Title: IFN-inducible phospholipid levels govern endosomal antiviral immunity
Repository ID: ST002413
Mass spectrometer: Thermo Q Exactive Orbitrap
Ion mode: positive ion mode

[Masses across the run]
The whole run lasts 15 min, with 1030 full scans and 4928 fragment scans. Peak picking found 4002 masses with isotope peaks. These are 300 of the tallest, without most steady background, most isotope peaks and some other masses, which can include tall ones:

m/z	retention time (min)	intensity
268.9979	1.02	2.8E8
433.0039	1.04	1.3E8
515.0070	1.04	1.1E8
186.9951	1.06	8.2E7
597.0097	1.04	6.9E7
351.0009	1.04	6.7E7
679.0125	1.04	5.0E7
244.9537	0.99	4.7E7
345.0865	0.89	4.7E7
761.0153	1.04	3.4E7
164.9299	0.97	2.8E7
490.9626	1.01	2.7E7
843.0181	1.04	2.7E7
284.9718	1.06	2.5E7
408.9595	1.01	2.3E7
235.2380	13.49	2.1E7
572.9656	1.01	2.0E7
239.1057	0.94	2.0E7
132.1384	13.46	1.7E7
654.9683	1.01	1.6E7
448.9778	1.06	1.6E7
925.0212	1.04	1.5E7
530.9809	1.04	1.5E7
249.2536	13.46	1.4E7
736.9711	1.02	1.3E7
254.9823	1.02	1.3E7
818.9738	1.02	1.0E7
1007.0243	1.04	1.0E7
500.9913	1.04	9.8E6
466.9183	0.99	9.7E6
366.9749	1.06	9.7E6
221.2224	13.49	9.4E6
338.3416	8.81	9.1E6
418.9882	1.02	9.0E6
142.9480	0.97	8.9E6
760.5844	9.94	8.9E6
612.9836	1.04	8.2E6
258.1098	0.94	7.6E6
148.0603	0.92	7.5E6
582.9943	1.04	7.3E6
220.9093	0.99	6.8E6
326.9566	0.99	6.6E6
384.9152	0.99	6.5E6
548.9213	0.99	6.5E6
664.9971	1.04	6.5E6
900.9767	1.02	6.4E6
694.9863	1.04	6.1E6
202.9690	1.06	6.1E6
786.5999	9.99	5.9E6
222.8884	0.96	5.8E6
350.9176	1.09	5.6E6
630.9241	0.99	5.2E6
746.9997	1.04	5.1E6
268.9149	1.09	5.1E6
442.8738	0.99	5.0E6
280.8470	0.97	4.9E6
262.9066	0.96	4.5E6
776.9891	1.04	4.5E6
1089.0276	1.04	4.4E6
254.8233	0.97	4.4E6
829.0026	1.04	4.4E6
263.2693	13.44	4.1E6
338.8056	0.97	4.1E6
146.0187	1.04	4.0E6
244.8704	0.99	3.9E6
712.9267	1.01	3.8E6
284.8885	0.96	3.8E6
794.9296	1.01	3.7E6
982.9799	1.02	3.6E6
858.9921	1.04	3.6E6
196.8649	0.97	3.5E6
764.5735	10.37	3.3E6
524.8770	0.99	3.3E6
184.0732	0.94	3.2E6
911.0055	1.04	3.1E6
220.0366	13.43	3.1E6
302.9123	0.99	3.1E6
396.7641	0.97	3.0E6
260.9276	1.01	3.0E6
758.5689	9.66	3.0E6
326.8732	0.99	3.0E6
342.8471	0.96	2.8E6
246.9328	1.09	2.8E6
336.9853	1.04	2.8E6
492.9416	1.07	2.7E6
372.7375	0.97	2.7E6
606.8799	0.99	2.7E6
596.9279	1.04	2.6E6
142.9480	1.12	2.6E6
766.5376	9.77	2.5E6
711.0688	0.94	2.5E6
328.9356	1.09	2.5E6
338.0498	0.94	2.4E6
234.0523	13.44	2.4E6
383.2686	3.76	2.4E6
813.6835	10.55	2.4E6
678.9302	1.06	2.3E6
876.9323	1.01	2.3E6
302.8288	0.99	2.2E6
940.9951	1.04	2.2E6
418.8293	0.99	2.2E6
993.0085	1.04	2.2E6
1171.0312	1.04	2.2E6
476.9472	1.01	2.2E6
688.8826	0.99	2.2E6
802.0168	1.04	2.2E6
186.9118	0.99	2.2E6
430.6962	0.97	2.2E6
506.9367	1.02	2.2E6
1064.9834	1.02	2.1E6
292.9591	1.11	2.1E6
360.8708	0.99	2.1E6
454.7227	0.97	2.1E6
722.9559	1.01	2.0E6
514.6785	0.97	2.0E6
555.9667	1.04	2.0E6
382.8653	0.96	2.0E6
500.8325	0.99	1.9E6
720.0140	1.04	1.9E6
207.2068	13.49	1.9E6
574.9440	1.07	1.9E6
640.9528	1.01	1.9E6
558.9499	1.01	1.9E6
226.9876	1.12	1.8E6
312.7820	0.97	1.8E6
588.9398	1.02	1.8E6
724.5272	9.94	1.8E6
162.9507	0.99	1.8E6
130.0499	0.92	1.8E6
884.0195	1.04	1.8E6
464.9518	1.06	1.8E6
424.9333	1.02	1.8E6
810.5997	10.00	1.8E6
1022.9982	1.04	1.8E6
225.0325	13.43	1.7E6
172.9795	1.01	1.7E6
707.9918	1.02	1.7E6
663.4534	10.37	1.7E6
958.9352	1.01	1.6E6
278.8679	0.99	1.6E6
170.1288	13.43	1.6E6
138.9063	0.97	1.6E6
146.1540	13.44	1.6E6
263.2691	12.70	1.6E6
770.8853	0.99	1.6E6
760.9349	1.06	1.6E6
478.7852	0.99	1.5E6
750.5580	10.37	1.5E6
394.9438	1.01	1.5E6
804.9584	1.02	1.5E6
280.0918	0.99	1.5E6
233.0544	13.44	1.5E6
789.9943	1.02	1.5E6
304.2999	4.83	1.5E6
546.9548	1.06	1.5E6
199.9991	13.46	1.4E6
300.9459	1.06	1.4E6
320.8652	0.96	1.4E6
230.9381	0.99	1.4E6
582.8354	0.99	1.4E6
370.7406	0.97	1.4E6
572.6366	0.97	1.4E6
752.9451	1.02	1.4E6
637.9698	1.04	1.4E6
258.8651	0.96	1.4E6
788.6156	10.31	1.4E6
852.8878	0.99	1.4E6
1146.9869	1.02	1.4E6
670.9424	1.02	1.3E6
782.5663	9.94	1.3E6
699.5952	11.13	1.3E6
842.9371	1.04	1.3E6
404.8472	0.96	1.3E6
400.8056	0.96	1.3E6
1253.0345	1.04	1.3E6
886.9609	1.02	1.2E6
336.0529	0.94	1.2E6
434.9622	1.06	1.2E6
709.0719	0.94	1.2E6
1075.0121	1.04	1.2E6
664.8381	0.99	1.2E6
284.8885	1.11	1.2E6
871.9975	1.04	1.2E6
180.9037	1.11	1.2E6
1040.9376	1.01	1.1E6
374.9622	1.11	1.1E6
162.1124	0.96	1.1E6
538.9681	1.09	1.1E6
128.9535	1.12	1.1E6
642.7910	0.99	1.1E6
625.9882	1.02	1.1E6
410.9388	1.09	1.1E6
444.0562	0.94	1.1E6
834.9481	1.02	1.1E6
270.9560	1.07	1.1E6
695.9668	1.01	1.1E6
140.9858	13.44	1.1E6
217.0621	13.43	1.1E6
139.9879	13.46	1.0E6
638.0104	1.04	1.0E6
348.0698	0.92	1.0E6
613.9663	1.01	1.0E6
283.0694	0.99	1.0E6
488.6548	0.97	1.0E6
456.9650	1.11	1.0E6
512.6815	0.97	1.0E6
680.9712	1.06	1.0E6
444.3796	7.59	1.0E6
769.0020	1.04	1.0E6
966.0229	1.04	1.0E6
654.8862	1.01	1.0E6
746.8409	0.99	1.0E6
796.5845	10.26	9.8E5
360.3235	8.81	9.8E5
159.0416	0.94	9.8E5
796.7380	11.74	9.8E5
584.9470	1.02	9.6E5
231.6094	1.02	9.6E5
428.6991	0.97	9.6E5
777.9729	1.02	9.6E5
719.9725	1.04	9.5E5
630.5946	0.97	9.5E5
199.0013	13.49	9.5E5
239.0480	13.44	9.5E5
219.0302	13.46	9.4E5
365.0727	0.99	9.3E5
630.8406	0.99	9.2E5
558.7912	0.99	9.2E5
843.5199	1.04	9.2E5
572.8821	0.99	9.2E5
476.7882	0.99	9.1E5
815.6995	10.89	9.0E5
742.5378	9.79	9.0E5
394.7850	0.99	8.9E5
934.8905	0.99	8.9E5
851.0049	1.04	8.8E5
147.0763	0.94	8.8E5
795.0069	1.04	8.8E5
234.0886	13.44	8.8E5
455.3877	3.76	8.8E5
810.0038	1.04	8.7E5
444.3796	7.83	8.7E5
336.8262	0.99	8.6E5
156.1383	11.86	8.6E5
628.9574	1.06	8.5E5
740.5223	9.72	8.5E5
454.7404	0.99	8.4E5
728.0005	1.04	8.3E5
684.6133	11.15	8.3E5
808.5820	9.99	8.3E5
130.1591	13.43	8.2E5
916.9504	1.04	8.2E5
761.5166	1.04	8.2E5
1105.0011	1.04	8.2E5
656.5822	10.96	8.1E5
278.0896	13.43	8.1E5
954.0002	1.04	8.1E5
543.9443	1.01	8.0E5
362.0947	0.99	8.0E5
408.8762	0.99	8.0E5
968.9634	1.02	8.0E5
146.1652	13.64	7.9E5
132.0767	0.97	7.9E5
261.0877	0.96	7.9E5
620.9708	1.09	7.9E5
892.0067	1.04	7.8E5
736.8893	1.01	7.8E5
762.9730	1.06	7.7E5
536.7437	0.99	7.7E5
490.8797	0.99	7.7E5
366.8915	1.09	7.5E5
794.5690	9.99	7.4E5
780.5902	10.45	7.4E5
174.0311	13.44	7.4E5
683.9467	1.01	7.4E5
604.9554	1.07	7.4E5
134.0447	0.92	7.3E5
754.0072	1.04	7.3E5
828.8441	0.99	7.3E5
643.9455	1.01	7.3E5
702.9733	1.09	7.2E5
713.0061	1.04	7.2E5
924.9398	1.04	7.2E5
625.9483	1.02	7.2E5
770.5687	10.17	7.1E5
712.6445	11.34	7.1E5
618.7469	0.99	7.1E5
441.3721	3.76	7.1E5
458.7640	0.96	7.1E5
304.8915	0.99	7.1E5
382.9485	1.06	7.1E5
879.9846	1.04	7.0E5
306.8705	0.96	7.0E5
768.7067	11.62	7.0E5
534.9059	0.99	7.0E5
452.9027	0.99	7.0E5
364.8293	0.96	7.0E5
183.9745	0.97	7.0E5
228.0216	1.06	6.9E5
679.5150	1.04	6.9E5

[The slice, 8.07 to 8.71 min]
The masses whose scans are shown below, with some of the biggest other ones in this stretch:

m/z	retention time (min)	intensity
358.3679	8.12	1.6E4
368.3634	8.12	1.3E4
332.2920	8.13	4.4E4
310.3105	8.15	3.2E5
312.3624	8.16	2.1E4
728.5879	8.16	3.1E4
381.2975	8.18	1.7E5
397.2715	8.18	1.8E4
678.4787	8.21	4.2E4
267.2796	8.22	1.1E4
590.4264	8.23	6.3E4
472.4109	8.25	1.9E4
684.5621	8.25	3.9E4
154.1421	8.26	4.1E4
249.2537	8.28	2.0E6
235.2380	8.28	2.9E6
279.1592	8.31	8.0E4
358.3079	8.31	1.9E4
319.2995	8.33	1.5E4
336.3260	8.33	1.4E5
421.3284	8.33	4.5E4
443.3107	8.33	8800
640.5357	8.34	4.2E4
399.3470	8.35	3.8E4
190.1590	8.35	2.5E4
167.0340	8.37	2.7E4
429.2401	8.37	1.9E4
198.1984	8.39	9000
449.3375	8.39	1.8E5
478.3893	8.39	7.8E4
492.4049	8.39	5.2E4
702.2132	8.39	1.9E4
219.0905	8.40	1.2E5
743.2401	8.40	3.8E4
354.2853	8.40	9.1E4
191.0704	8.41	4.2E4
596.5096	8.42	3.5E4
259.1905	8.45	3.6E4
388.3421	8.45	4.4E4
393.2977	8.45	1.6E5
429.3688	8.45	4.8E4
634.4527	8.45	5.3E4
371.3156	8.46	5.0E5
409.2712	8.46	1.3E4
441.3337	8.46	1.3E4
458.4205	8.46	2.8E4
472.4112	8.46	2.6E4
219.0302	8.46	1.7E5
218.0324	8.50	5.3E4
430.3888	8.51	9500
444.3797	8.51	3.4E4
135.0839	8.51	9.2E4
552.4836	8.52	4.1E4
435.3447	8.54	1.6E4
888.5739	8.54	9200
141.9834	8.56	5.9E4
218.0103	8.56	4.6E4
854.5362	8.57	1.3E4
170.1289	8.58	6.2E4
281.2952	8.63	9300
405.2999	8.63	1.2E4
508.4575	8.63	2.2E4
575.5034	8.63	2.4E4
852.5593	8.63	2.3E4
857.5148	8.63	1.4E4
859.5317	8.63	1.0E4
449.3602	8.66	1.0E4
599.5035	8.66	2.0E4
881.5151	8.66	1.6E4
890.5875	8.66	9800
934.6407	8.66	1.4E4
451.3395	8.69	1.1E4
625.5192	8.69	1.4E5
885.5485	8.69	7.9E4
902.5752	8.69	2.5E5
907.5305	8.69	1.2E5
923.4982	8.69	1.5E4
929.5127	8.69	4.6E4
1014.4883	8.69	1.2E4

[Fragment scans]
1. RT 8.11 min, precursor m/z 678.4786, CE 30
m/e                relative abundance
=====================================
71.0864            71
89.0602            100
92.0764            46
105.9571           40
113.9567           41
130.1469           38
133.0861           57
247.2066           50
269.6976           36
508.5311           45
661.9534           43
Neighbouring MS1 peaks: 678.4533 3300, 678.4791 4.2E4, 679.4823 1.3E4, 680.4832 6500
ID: Ion C35H68NO11+, likely [M+NH4]+ of C35H64O11; structure open. Much of the strong signal is not assigned to this ion.

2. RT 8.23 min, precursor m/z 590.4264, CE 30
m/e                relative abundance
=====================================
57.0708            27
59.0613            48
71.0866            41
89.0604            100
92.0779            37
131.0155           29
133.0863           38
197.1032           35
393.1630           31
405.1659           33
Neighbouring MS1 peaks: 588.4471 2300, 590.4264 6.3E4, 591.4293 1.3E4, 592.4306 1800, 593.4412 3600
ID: Ion formula probably C31H60NO9+.
Possible structures for C31H56O9 [M+NH4]+ (probability):
29% CCCCCCCCCc1ccc(OCCOCCOCCOCCOCCOCCOCCOCCO)cc1
71% not listed
Peak assignments:
57.0708 C4H9+
71.0866 C5H11+
197.1032 C7H17O6+

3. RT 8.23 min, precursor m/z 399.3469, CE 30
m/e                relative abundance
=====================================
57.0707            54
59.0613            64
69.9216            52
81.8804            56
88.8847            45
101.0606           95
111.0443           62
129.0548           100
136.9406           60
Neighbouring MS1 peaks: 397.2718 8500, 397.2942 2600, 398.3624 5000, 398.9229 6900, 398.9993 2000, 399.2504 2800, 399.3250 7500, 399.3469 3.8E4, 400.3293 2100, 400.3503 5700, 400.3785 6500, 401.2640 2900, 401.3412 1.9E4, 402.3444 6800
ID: Ion C24H47O4+, likely [M+H]+ of C24H46O4; structure open. Likely class: Fatty Acyls.
Possible structures for C24H46O4 [M+H]+ (probability):
11% 6-O-dodecyl 1-O-hexyl hexanedioate, CCCCCCCCCCCCOC(=O)CCCCC(=O)OCCCCCC
6% dinonyl hexanedioate, CCCCCCCCCOC(=O)CCCCC(=O)OCCCCCCCCC
4% bis(7-methyloctyl) hexanedioate, CC(C)CCCCCCOC(=O)CCCCC(=O)OCCCCCCC(C)C
4% 6-octadecoxy-6-oxohexanoic acid, CCCCCCCCCCCCCCCCCCOC(=O)CCCCC(=O)O
75% not listed
Peak assignments:
57.0707 C4H9+
101.0606 C5H9O2+
111.0443 C6H7O2+
129.0548 C6H9O3+

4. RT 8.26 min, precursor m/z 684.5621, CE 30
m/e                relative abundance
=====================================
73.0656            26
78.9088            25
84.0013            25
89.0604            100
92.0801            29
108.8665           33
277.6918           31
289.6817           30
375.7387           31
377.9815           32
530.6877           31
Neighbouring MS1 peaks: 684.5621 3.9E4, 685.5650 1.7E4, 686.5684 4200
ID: Ion formula probably C36H78NO10+. Much of the strong signal is not assigned to this ion.

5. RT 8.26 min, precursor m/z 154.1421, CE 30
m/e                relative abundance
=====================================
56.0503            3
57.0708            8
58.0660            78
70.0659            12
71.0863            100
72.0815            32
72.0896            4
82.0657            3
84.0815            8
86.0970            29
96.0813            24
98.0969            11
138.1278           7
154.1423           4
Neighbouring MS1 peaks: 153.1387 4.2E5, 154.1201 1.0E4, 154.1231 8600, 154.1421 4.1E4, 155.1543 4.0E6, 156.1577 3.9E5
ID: Ion formula C9H17N2+; adduct and structure open. What was isolated is the M+1 isotope of that ion.

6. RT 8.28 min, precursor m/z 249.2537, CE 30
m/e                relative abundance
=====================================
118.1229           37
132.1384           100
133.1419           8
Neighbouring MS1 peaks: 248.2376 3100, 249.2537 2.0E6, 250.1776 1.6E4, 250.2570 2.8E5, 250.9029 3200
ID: Fragments with one fitting formula: 132.1384 C7H18NO+, 118.1229 C6H16NO+. No confident formula. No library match.

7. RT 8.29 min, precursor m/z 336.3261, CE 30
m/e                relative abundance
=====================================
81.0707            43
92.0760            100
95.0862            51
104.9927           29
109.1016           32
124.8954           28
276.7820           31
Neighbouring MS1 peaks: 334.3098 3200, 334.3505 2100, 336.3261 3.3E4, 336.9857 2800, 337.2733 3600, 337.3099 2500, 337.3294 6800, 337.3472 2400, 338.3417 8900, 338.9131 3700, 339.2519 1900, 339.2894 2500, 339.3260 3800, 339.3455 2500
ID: Ion formula C22H42NO+; adduct and structure open. This scan alone may not settle the call. Much of the strong signal is not assigned to this ion.

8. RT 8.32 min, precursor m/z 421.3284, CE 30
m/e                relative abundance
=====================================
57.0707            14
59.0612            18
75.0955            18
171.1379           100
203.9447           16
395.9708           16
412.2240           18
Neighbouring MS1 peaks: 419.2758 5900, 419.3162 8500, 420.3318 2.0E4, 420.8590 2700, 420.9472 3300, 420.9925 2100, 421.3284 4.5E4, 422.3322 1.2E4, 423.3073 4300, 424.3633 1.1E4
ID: Ion C24H46NaO4+, likely [M+Na]+ of C24H46O4; structure open. Likely class: Fatty Acyls. This ion alone may not settle the call.
Peak assignments:
57.0707 C4H9+
171.1379 C10H19O2+

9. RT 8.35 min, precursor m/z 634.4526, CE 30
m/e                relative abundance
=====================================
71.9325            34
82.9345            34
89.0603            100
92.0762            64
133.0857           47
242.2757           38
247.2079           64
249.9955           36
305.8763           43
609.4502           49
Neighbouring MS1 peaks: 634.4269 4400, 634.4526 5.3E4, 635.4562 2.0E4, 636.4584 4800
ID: Tentatively Nonoxynol-9, CCCCCCCCCc1ccc(OCCOCCOCCOCCOCCOCCOCCOCCOCCO)cc1 (C33H60O10, [M+NH4]+).

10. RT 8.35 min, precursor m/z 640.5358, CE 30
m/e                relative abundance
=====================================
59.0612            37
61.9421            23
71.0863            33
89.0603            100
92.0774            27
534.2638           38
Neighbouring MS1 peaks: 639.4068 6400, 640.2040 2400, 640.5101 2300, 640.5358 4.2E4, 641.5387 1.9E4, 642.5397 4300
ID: Ion C34H74NO9+, likely [M+NH4]+ of C34H70O9; structure open.
Possible structures for C34H70O9 [M+NH4]+ (probability):
46% CCCCCCCCCCCCCCCCCCOCCOCCOCCOCCOCCOCCOCCOCCO
54% not listed
Peak assignments:
71.0863 C5H11+

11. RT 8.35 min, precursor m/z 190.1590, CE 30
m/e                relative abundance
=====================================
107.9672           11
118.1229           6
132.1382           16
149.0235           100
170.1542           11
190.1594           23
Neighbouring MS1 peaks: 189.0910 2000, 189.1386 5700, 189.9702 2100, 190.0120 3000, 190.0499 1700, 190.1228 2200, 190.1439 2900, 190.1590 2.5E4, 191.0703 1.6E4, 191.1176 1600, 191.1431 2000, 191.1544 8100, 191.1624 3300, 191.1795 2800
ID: Neutral losses: HF to 170.1542. No confident formula. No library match.

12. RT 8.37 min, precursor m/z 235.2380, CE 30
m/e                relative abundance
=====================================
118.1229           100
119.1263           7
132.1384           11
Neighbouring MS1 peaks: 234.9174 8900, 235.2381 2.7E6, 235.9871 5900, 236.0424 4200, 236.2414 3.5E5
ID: Ion formula probably C12H31N2O2+. This spectrum alone may not be enough to confirm it.
Peak assignments:
118.1229 C6H16NO+
132.1384 C7H18NO+

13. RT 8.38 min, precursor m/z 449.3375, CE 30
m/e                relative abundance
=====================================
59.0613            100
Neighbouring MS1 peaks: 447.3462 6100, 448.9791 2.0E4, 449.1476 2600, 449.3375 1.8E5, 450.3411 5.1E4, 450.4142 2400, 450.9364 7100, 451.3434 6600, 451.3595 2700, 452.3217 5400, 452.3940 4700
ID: Ion formula probably C26H45N2O4+.
Peak assignments:
59.0613 C2H7N2+

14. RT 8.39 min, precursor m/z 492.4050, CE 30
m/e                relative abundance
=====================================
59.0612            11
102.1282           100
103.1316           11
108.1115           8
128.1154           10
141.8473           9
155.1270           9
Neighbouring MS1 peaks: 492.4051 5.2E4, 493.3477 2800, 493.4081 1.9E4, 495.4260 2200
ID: Fragments with one fitting formula: 102.1282 C6H16N+, 59.0612 C2H7N2+. No confident formula. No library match.

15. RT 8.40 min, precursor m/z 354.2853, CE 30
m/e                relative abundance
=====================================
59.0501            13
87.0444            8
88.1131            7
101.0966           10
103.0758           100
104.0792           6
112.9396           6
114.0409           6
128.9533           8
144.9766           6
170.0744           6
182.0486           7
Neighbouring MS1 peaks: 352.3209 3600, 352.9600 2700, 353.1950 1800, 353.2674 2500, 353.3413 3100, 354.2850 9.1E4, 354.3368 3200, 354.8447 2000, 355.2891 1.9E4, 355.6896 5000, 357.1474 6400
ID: Ion C17H40NO6+, likely [M+NH4]+ of C17H36O6; structure open. Likely class: Organooxygen compounds. This scan alone may not settle the call.
Possible structures for C17H36O6 [M+NH4]+ (probability):
38% CCCCOCCOCCOCOCCOCCOCCCC
62% not listed
Peak assignments:
59.0501 C3H7O+
87.0444 C4H7O2+
101.0966 C6H13O+
103.0758 C5H11O2+

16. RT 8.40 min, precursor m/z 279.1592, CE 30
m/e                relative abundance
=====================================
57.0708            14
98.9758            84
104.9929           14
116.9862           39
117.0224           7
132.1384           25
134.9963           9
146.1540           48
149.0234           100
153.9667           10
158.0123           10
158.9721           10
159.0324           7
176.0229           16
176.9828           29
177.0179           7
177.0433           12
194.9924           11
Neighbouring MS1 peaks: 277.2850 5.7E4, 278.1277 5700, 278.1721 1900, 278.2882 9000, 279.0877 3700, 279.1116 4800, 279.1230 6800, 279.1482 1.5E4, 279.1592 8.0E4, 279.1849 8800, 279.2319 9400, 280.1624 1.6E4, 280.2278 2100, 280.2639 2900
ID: [M+H]+ of C16H22O4; a weak lead is Dibutyl phthalate, CCCCOC(=O)c1ccccc1C(=O)OCCCC or something close to it. Much of the strong signal is not assigned to this ion.

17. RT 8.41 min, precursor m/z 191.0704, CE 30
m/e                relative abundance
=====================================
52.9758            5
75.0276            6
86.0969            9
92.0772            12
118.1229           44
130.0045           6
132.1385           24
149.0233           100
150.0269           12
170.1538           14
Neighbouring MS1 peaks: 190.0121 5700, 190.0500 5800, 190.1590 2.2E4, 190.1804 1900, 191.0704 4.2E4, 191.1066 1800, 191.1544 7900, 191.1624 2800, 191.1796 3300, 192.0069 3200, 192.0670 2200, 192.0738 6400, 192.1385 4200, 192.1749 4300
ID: Neutral losses: C3H6 to 149.0233. Fragments with one fitting formula: 86.0969 C5H12N+. No confident formula. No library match.

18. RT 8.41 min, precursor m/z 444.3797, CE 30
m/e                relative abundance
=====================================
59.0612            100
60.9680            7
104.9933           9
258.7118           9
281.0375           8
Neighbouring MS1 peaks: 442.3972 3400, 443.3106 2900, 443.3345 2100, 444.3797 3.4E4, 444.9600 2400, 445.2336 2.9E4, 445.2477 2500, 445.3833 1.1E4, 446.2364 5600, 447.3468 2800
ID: Fragments with one fitting formula: 59.0612 C2H7N2+. Tentative formulas, best first: C24H50N3O4+ 0.52. The first would be C24H49N3O4 as [M+H]+. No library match.

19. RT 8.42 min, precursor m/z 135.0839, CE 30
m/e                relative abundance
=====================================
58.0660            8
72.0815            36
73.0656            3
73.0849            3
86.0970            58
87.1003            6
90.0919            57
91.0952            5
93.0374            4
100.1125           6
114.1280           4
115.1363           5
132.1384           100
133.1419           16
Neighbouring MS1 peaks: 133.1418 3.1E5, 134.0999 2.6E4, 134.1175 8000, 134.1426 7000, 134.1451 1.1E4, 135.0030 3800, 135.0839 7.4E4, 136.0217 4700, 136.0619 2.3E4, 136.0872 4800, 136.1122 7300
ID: Fragments with one fitting formula: 72.0815 C4H10N+. No confident formula. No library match.

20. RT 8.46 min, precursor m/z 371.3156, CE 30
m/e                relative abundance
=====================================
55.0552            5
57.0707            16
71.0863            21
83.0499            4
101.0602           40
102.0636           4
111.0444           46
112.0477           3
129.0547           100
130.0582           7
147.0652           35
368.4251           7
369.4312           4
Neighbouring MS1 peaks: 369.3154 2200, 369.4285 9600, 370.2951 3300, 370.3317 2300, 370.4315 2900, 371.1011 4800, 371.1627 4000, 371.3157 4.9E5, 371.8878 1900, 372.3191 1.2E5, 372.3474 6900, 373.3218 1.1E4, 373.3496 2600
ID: Di(2-ethylhexyl) adipate, C22H42O4, [M+H]+, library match (level 2). SMILES CCCCC(CC)COC(=O)CCCCC(=O)OCC(CC)CCCC. Compound class: Lipids and lipid-like molecules / Fatty Acyls.
Peak assignments:
55.0552 C4H7+
57.0707 C4H9+ from *CCCC
71.0863 C5H11+
83.0499 C5H7O+
101.0602 C5H9O2+
111.0444 C6H7O2+
129.0547 C6H9O3+
147.0652 C6H11O4+

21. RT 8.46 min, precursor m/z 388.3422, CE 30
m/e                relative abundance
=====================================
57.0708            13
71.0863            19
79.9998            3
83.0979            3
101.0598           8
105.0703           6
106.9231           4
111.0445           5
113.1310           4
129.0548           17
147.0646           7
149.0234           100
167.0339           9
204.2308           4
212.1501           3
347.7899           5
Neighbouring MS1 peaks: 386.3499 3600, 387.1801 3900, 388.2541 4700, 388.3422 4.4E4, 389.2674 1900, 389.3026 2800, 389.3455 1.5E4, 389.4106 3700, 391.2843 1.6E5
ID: Elutes with scan 20, and the two masses fit one molecule, C22H42O4, as [M+H]+ there and [M+NH4]+ here. That would make the ion C22H46NO4+.

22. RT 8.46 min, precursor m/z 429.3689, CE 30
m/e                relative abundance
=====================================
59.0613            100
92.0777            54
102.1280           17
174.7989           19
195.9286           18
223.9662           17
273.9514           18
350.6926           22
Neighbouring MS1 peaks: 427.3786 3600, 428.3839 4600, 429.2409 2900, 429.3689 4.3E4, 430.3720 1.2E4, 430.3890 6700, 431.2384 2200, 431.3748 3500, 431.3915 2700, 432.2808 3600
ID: Ion formula probably C24H49N2O4+. This ion alone may not settle the call. Much of the strong signal is not assigned to this ion.

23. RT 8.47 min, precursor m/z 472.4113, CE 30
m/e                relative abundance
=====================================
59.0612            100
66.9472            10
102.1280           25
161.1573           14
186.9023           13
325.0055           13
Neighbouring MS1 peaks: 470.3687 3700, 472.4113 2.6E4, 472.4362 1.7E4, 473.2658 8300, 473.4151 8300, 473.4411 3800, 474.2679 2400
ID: Fragments with one fitting formula: 102.1280 C6H16N+, 59.0612 C2H7N2+. No confident formula. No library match.

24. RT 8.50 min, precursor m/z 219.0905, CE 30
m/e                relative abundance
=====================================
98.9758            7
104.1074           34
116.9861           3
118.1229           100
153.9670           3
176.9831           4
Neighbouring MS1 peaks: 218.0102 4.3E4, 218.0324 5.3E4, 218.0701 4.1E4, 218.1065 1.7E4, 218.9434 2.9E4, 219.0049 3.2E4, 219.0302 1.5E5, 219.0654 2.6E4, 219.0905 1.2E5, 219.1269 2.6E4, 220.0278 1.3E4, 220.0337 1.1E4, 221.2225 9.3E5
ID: Fragments with one fitting formula: 118.1229 C6H16NO+, 104.1074 C5H14NO+. Often a marker: 104.1074 (choline); isomers are possible. No confident formula. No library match. The spectrum may be mixed.

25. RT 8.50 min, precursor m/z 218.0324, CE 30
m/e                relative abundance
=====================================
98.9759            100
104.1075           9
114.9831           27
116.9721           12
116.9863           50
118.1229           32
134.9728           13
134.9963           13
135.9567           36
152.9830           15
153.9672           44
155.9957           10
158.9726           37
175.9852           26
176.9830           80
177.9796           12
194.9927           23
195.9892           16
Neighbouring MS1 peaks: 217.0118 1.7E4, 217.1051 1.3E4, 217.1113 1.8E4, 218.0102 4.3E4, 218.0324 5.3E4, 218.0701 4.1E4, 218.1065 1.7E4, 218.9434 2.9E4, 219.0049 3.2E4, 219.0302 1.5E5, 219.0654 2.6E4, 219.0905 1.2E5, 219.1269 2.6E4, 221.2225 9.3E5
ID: Reads as inorganic or metal-containing ion. The spectrum may be mixed.

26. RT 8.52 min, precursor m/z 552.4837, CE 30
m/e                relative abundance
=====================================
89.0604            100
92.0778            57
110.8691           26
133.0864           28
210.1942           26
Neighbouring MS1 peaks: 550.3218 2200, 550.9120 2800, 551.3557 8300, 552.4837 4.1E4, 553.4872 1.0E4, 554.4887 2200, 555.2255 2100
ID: Ion formula probably C30H66NO7+.
Possible structures for C30H62O7 [M+NH4]+ (probability):
37% CCCCCCCCCCCCCCCCCCOCCOCCOCCOCCOCCOCCO
63% not listed

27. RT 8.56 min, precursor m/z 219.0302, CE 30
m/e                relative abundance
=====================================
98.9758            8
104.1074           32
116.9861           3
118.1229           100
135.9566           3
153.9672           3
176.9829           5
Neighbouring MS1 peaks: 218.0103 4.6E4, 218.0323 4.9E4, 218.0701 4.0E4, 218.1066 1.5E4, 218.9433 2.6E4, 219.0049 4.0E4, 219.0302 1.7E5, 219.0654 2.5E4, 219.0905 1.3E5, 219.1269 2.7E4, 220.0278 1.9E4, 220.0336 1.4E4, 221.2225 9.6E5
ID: No confident formula. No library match. The spectrum may be mixed.

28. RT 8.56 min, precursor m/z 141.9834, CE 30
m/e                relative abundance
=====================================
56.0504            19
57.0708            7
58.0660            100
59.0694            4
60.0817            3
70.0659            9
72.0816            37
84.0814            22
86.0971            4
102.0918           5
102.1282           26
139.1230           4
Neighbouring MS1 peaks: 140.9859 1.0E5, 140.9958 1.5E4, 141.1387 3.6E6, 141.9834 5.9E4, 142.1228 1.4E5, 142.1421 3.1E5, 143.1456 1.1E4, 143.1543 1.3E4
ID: No confident formula. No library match. The spectrum may be mixed.

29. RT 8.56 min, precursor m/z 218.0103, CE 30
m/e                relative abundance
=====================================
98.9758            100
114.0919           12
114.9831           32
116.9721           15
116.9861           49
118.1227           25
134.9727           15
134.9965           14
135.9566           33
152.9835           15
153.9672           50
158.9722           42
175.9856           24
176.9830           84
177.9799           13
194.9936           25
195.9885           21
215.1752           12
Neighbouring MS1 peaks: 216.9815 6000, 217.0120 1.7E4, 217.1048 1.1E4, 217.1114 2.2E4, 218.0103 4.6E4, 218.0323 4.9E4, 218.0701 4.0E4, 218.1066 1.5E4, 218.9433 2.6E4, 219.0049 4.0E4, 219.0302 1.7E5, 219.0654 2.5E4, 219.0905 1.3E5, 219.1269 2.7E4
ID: Reads as inorganic or metal-containing ion. The spectrum may be mixed.

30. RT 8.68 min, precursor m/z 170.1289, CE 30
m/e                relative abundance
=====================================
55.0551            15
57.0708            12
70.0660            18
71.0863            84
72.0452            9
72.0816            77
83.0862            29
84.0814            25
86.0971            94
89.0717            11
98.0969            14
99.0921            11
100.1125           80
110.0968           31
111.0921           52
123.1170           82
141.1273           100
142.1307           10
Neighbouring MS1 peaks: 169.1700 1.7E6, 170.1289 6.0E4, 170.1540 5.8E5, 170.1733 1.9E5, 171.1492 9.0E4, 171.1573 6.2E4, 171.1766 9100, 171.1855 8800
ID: Ion formula probably C8H16N3O+. The spectrum may be mixed.
Peak assignments:
55.0551 C4H7+
57.0708 C4H9+
70.0660 C4H8N+
71.0863 C5H11+
72.0452 C3H6NO+
72.0816 C4H10N+
83.0862 C6H11+
84.0814 C5H10N+
86.0971 C5H12N+
89.0717 C3H9N2O+
98.0969 C6H12N+
99.0921 C5H11N2+
100.1125 C6H14N+
110.0968 C7H12N+
111.0921 C6H11N2+

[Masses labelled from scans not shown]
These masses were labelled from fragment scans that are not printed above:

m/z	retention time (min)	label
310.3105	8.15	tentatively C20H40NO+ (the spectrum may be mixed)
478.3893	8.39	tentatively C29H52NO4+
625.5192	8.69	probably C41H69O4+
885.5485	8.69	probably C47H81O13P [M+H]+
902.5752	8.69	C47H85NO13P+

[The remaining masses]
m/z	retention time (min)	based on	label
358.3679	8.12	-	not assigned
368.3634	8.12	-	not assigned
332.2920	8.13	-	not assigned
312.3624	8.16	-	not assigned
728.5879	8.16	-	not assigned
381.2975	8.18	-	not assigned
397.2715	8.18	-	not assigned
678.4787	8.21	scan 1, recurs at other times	probably C35H64O11 [M+NH4]+ (the spectrum may be mixed) (perhaps background, or a peak's tail)
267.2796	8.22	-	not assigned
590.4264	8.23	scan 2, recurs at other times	tentatively C31H60NO9+ (perhaps background, or a peak's tail)
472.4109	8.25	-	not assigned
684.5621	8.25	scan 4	tentatively C36H78NO10+ (the spectrum may be mixed)
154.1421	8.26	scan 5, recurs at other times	perhaps an isotope peak of C9H17N2+ (perhaps background, or a peak's tail)
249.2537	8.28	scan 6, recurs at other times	not assigned (perhaps background, or a peak's tail)
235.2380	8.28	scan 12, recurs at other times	tentatively C12H31N2O2+ (perhaps background, or a peak's tail)
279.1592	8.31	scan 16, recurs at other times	tentatively Dibutyl phthalate or an isomer, C16H22O4 [M+H]+ (the spectrum may be mixed), usually a lab contaminant (perhaps background, or a peak's tail)
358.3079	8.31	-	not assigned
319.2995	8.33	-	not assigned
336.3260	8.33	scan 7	probably C22H42NO+ (the spectrum may be mixed)
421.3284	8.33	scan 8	probably C24H46O4 [M+Na]+
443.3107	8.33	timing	probably [M+2Na-H]+ of the molecule that gives 421.3284 (C24H46O4)
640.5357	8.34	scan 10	probably C34H70O9 [M+NH4]+
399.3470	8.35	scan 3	probably C24H46O4 [M+H]+
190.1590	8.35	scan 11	not assigned
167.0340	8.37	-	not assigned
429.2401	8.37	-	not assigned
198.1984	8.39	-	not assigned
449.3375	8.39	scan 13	tentatively C26H45N2O4+
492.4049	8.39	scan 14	not assigned
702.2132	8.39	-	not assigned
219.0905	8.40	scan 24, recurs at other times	not assigned (perhaps background, or a peak's tail)
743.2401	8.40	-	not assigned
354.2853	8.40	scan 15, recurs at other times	probably C17H36O6 [M+NH4]+ (perhaps background, or a peak's tail)
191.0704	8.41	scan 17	not assigned
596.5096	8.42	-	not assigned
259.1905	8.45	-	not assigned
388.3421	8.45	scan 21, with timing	probably [M+NH4]+ of the molecule that gives 371.3156 (putatively Di(2-ethylhexyl) adipate), usually a lab contaminant
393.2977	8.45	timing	probably [M+Na]+ of the molecule that gives 371.3156 (putatively Di(2-ethylhexyl) adipate), usually a lab contaminant
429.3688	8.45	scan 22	tentatively C24H49N2O4+ (the spectrum may be mixed)
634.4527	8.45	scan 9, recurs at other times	tentatively Nonoxynol-9, C33H60O10 [M+NH4]+, usually a lab contaminant (perhaps background, or a peak's tail)
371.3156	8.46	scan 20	putatively Di(2-ethylhexyl) adipate, C22H42O4 [M+H]+, usually a lab contaminant
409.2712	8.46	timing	probably [M+K]+ of the molecule that gives 371.3156 (putatively Di(2-ethylhexyl) adipate), usually a lab contaminant
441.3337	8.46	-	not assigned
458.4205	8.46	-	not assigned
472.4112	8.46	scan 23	not assigned
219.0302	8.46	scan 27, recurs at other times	not assigned (perhaps background, or a peak's tail)
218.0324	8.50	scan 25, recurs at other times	probably an inorganic or metal-containing ion (perhaps background, or a peak's tail)
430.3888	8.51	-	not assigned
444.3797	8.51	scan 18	not assigned
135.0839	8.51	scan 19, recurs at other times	not assigned (perhaps background, or a peak's tail)
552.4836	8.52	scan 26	tentatively C30H66NO7+
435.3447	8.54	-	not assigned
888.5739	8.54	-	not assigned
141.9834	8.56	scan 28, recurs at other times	not assigned (perhaps background, or a peak's tail)
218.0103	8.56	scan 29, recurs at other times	probably an inorganic or metal-containing ion (perhaps background, or a peak's tail)
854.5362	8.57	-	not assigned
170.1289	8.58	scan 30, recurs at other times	tentatively C8H16N3O+ (the spectrum may be mixed) (perhaps background, or a peak's tail)
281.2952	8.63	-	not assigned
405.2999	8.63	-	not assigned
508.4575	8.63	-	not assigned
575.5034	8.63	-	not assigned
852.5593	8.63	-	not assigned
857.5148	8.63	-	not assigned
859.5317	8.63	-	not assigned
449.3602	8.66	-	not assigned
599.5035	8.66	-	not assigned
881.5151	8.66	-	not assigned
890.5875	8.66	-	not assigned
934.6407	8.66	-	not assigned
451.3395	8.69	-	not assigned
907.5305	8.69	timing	probably [M+Na]+ of the molecule that gives 885.5485 (C47H81O13P)
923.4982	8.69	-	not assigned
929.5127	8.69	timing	probably [M+2Na-H]+ of the molecule that gives 885.5485 (C47H81O13P)
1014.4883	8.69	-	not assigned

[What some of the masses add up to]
- At 8.33 min, 2 masses probably come from one molecule, C24H46O4: 421.3284 [M+Na]+ and 443.3107 [M+2Na-H]+.
- At 8.46 min, 4 masses probably come from one molecule, putatively Di(2-ethylhexyl) adipate (C22H42O4), usually a lab contaminant: 371.3156 [M+H]+, 393.2977 [M+Na]+, 388.3421 [M+NH4]+ and 409.2712 [M+K]+.
- At 8.69 min, 3 masses probably come from one molecule, C47H81O13P: 885.5485 [M+H]+, 907.5305 [M+Na]+ and 929.5127 [M+2Na-H]+.